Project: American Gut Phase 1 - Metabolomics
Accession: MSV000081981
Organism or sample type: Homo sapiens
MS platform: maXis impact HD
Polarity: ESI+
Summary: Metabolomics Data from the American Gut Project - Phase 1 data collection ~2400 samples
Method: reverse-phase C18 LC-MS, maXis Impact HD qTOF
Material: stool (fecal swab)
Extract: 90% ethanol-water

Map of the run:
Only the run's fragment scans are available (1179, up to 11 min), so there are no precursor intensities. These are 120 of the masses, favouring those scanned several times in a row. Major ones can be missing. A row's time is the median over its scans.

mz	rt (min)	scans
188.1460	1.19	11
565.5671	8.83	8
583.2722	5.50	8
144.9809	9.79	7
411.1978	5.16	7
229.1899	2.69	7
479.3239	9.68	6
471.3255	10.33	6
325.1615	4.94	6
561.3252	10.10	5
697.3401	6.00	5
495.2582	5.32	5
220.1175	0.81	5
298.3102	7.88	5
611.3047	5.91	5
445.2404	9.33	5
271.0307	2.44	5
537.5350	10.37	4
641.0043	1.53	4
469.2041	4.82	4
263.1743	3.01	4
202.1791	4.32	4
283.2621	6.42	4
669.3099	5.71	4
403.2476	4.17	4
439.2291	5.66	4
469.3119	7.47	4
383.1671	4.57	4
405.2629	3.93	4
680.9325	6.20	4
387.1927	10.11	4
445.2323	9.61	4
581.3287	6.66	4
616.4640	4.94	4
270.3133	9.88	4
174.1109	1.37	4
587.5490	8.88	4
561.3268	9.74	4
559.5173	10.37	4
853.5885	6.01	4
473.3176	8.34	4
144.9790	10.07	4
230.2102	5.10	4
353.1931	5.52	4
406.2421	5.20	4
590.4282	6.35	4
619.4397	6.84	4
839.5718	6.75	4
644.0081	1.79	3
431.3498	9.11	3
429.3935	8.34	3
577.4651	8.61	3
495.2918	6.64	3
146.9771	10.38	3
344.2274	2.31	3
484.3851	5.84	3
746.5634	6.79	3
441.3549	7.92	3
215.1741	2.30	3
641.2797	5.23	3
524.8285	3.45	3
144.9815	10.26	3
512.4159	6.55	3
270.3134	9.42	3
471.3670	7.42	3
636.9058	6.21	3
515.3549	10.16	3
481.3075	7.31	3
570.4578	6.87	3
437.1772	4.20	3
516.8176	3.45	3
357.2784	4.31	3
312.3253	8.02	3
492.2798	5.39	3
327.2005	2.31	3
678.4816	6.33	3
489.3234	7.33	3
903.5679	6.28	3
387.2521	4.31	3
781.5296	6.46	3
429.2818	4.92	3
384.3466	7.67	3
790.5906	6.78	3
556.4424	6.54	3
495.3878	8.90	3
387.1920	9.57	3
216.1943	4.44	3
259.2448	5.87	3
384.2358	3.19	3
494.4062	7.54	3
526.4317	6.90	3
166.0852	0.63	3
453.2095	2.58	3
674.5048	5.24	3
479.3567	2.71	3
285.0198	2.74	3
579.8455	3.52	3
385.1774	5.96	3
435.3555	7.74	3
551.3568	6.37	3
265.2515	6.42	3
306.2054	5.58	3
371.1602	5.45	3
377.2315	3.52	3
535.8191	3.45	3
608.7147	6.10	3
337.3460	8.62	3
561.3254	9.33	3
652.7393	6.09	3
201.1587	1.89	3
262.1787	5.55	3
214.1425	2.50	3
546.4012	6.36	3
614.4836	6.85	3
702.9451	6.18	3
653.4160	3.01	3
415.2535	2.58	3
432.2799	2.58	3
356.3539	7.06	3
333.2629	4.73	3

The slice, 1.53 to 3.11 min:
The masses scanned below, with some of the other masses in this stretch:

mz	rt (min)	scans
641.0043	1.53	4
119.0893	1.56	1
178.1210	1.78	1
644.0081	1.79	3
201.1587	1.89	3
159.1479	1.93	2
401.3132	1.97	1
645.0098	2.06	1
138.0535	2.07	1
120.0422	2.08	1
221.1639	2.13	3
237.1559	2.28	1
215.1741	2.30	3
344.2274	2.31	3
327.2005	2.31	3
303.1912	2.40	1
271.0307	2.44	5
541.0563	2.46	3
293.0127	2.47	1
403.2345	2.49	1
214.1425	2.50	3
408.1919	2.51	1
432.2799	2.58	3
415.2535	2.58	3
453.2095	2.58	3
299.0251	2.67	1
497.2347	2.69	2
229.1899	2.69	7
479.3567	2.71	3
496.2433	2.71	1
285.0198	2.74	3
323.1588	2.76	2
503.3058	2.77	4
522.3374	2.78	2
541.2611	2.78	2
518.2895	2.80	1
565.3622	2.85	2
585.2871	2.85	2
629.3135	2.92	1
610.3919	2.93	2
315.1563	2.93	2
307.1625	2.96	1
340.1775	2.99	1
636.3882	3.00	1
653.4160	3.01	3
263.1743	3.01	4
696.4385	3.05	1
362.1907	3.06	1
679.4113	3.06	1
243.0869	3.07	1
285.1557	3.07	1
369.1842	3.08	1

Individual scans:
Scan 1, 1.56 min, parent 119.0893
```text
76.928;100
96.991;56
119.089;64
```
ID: Ion formula probably C6H15S+. This scan alone may not settle the call.

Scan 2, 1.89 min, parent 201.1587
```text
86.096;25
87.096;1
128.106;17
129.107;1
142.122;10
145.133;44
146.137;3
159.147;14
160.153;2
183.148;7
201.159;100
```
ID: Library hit: CCC(=O)NCCCCCNC(C)=O; C10H20N2O2; [M+H]+.
Peak formulas, by exact mass: 201.159 = precursor; 183.148 = C10H19N2O+ loss of H2O; 145.133 = C7H17N2O+ (*NCCCCCNC(C)=O); 142.122 = C8H16NO+ (*CCCCCNC(=O)CC); 128.106 = C7H14NO+ loss of C3H7NO; 86.096 = C5H12N+ loss of C5H9NO2

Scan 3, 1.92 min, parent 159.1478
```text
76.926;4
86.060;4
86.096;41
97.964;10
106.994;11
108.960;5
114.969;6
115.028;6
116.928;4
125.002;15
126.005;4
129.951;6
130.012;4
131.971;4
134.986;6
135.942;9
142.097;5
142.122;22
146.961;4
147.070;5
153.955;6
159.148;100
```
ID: Mass differences fit NH3 to 142.122. Small ions: 86.096 C5H12N+, 86.060 C4H8NO+. No confident formula. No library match.

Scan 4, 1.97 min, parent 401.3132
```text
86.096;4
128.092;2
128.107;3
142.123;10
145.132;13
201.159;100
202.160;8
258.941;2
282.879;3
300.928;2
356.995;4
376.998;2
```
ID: Appears at about the same time as scan 2, and the two masses fit one molecule, C10H20N2O2, as [M+H]+ there and [2M+H]+ here. The ion is then C20H41N4O4+.
Peak formulas, by exact mass: 201.159 = C10H21N2O2+; 142.123 = C8H16NO+; 86.096 = C5H12N+

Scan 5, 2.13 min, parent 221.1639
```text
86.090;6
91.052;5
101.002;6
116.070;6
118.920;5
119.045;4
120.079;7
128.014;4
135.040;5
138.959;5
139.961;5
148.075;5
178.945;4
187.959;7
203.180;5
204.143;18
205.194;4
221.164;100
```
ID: Ion formula probably C13H21N2O+. This scan alone may not settle the call.

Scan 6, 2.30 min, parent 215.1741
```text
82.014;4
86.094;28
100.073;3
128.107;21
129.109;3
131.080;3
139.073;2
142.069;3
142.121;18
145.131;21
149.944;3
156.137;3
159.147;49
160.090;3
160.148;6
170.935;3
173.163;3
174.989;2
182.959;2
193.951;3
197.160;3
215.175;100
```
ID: Ion formula probably C11H23N2O2+. This scan alone may not settle the call.

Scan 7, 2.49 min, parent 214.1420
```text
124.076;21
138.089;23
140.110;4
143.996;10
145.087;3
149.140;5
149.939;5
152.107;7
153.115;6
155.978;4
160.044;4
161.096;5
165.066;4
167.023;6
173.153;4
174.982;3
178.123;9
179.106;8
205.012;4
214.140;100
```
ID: Small ions: 152.107 C9H14NO+, 149.140 C5H17N4O+, 124.076 C7H10NO+. No confident formula. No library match.

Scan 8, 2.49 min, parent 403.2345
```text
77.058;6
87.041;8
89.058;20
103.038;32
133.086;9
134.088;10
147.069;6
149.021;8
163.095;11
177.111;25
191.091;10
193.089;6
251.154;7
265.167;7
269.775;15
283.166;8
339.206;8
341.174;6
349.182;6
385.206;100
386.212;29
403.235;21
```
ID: Probably not a sample metabolite as such: magnesium adduct ion, MgC14H36N4O6Na+. (p = 0.73)

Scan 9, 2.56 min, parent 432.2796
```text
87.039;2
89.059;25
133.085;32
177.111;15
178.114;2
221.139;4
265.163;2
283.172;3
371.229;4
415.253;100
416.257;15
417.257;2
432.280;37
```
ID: [M+NH4]+ of C18H38O10, probably Nonaethylene glycol, OCCOCCOCCOCCOCCOCCOCCOCCOCCO. (p = 0.87). Class: Organooxygen compounds.
Ranked candidates for C18H38O10 [M+NH4]+: Nonaethylene glycol, OCCOCCOCCOCCOCCOCCOCCOCCOCCO, p=0.87; none of these, p=0.13
Peak formulas, by exact mass: 432.280 = precursor; 415.253 = C18H39O10+ loss of NH3; 221.139 = C10H21O5+ (*CCOCCOCCOCCOCCO); 177.111 = C8H17O4+ (*CCOCCOCCOCCO); 133.085 = C6H13O3+ (*CCOCCOCCO); 89.059 = C4H9O2+ (*CCOCCO)

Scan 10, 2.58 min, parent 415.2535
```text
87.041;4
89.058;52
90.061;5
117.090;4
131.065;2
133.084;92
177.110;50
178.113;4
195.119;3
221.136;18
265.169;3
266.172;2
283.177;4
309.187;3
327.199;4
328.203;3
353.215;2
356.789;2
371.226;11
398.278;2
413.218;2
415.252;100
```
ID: Elutes with scan 9, and together they fit one molecule, C18H38O10, as [M+NH4]+ there and [M+H]+ here. So this ion is probably C18H39O10+.

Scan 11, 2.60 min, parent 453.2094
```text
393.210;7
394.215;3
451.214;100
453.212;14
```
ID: Comes out with scan 9, and together they fit one molecule, C18H38O10, as [M+NH4]+ there and [M+K]+ here. So this ion is probably C18H38KO10+.

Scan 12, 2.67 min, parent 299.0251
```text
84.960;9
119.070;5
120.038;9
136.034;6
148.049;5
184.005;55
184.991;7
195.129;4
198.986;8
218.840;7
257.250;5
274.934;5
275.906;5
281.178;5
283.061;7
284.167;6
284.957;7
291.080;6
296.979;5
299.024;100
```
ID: Ion formula probably C10H11N4O3S2+. This scan alone may not settle the call. (p = 0.72).
Ranked candidates for C10H10N4O3S2 [M+H]+: Cc1nnc(NS(=O)(=O)c2ccc(NC=O)cc2)s1 (in silico), p=0.08; 4-[(5-methyl-1,3,4-thiadiazol-2-yl)sulfamoyl]benzamide, Cc1nnc(NS(=O)(=O)c2ccc(C(N)=O)cc2)s1, p=0.03; none of these, p=0.89
Peak formulas, by exact mass: 299.024 = precursor; 198.986 = C6H5N3OS2+•; 148.049 = C7H6N3O+ loss of C3H5NO2S2; 136.034 = C8H8S+•

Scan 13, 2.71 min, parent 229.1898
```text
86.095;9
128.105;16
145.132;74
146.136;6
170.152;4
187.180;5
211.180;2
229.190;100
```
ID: Ion formula probably C12H25N2O2+. This scan alone may not settle the call. (p = 0.74).
Ranked candidates for C12H24N2O2 [M+H]+: CCCCC(=O)NCCCCCNC(C)=O (in silico), p=0.06; CC(=O)NCCCCCNC(=O)CC(C)C (in silico), p=0.04; none of these, p=0.90
Peak formulas, by exact mass: 229.190 = precursor; 187.180 = C10H23N2O+ loss of C2H2O; 145.132 = C7H17N2O+ loss of C5H8O

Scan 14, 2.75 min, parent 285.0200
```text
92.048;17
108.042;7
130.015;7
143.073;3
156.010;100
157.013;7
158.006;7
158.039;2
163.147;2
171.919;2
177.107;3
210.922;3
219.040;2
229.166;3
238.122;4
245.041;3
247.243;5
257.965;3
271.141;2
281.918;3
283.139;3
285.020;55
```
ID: Tentatively Sulfaclozine, Nc1ccc(S(=O)(=O)Nc2cncc(Cl)n2)cc1 or a related isomer (C10H9ClN4O2S, [M+H]+). (p = 0.60). Class: Benzene and substituted derivatives. This scan alone may not settle the call.
Peak formulas, by exact mass: 285.020 = precursor; 156.010 = C4H4N4OS+•

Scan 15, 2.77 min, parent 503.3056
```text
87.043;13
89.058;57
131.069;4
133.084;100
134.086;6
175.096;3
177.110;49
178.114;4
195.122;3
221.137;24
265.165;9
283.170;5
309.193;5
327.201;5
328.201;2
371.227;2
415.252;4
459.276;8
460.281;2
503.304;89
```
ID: Composition C22H47O12+; not identified further. This scan alone may not settle the call.

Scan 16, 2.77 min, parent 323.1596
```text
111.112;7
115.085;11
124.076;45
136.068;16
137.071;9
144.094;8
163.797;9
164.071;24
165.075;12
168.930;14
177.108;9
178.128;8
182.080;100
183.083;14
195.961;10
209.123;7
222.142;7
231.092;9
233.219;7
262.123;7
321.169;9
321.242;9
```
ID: Ion formula probably C16H23N2O5+. This scan alone may not settle the call.

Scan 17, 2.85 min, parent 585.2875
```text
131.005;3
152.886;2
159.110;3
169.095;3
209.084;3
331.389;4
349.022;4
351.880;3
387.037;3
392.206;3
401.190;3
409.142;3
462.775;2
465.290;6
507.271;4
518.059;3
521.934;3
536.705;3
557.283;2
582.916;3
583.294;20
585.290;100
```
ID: Ion formula probably C24H50KO13+. This scan alone may not settle the call.

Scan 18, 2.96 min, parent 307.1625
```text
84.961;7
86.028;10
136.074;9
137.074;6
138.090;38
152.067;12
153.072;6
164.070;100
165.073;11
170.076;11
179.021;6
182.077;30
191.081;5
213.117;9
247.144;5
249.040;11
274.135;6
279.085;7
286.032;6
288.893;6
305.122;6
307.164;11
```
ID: Ion formula probably C14H24N2NaO4+. This ion alone may not settle the call.

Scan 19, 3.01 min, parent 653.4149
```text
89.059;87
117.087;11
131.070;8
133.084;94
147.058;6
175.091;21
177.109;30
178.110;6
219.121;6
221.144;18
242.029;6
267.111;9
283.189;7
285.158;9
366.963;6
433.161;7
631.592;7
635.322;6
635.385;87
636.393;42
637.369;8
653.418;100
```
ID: Small ions: 131.070 C6H11O3+, 89.059 C4H9O2+. No confident formula. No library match.

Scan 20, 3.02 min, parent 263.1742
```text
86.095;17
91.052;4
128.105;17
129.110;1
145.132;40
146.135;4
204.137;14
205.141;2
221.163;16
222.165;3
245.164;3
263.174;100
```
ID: Ion formula probably C15H23N2O2+. This ion alone may not settle the call.

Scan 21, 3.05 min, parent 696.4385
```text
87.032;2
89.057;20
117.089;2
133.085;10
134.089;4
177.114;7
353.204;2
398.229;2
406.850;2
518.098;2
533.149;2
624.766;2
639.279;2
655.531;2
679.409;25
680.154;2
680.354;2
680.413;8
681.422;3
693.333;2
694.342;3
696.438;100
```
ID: Ion formula probably C30H66NO16+.

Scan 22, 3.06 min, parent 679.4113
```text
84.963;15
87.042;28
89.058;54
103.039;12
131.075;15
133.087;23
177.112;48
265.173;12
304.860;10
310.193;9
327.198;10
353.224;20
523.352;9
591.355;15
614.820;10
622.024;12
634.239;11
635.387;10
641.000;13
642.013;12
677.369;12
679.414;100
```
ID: Ion formula probably C30H63O16+.

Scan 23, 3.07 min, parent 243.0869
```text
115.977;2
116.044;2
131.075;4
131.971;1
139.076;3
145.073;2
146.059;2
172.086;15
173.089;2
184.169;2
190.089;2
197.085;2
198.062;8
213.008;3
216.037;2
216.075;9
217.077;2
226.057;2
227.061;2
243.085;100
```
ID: Tentatively lumichrome, Cc1cc2nc3[nH]c(=O)[nH]c(=O)c3nc2cc1C (C12H10N4O2, [M+H]+).

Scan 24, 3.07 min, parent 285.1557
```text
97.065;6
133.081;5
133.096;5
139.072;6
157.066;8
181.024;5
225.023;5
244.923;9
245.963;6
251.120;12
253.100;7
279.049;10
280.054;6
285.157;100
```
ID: Ion formula probably C15H22N2NaO2+. This ion alone may not settle the call.

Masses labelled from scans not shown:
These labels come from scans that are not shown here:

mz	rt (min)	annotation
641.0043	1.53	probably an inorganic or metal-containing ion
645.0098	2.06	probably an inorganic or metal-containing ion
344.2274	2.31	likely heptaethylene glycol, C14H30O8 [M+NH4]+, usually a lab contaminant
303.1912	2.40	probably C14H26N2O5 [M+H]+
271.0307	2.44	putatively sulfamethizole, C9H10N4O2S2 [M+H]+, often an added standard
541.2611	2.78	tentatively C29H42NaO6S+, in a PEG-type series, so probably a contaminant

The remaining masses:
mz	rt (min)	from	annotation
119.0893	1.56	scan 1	tentatively C6H15S+
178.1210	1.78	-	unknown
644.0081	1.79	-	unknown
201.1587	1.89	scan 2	putatively CCC(=O)NCCCCCNC(C)=O, C10H20N2O2 [M+H]+
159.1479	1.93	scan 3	unknown
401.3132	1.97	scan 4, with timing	probably [2M+H]+ of the molecule that gives 201.1587 (putatively CCC(=O)NCCCCCNC(C)=O)
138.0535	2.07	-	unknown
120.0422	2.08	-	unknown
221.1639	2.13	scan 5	tentatively C13H21N2O+
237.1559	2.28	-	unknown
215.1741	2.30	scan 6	tentatively C11H23N2O2+
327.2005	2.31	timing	probably [M+H]+ of the molecule that gives 344.2274 (likely heptaethylene glycol), usually a lab contaminant
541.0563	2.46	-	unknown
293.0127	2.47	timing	probably [M+Na]+ of the molecule that gives 271.0307 (putatively sulfamethizole), often an added standard
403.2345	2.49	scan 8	probably a magnesium adduct ion
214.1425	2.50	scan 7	unknown
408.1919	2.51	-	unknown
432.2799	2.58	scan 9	likely Nonaethylene glycol, C18H38O10 [M+NH4]+, usually a lab contaminant
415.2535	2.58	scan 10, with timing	probably [M+H]+ of the molecule that gives 432.2799 (likely Nonaethylene glycol), usually a lab contaminant
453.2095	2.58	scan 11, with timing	probably [M+K]+ of the molecule that gives 432.2799 (likely Nonaethylene glycol), usually a lab contaminant
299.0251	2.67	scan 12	tentatively C10H11N4O3S2+
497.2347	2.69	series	probably a PEG-type polymer or detergent, one of a series with steps of C2H4O
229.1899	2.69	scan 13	tentatively C12H25N2O2+
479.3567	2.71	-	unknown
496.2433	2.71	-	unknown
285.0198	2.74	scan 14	tentatively Sulfaclozine or an isomer, C10H9ClN4O2S [M+H]+, often an added standard
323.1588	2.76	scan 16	tentatively C16H23N2O5+
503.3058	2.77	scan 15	probably C22H47O12+
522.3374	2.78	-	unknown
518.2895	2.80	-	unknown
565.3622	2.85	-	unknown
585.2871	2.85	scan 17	tentatively C24H50KO13+, in a PEG-type series, so probably a contaminant
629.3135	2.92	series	probably a PEG-type polymer or detergent, one of a series with steps of C2H4O
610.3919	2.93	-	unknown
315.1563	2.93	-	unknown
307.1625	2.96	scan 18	tentatively C14H24N2NaO4+
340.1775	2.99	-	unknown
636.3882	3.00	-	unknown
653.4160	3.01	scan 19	unknown
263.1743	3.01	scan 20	tentatively C15H23N2O2+
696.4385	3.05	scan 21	tentatively C30H66NO16+
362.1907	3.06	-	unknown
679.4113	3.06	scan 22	tentatively C30H63O16+
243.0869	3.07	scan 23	tentatively lumichrome, C12H10N4O2 [M+H]+
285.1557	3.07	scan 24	tentatively C15H22N2NaO2+
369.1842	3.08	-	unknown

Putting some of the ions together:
- At 1.89 min, 2 masses probably come from one molecule, putatively CCC(=O)NCCCCCNC(C)=O (C10H20N2O2): 201.1587 [M+H]+ and 401.3132 [2M+H]+.
- At 2.31 min, 2 masses probably come from one molecule, likely heptaethylene glycol (C14H30O8), usually a lab contaminant: 344.2274 [M+NH4]+ and 327.2005 [M+H]+.
- At 2.44 min, 2 masses probably come from one molecule, putatively sulfamethizole (C9H10N4O2S2), often an added standard: 271.0307 [M+H]+ and 293.0127 [M+Na]+.
- At 2.58 min, 3 masses probably come from one molecule, likely Nonaethylene glycol (C18H38O10), usually a lab contaminant: 432.2799 [M+NH4]+, 415.2535 [M+H]+ and 453.2095 [M+K]+.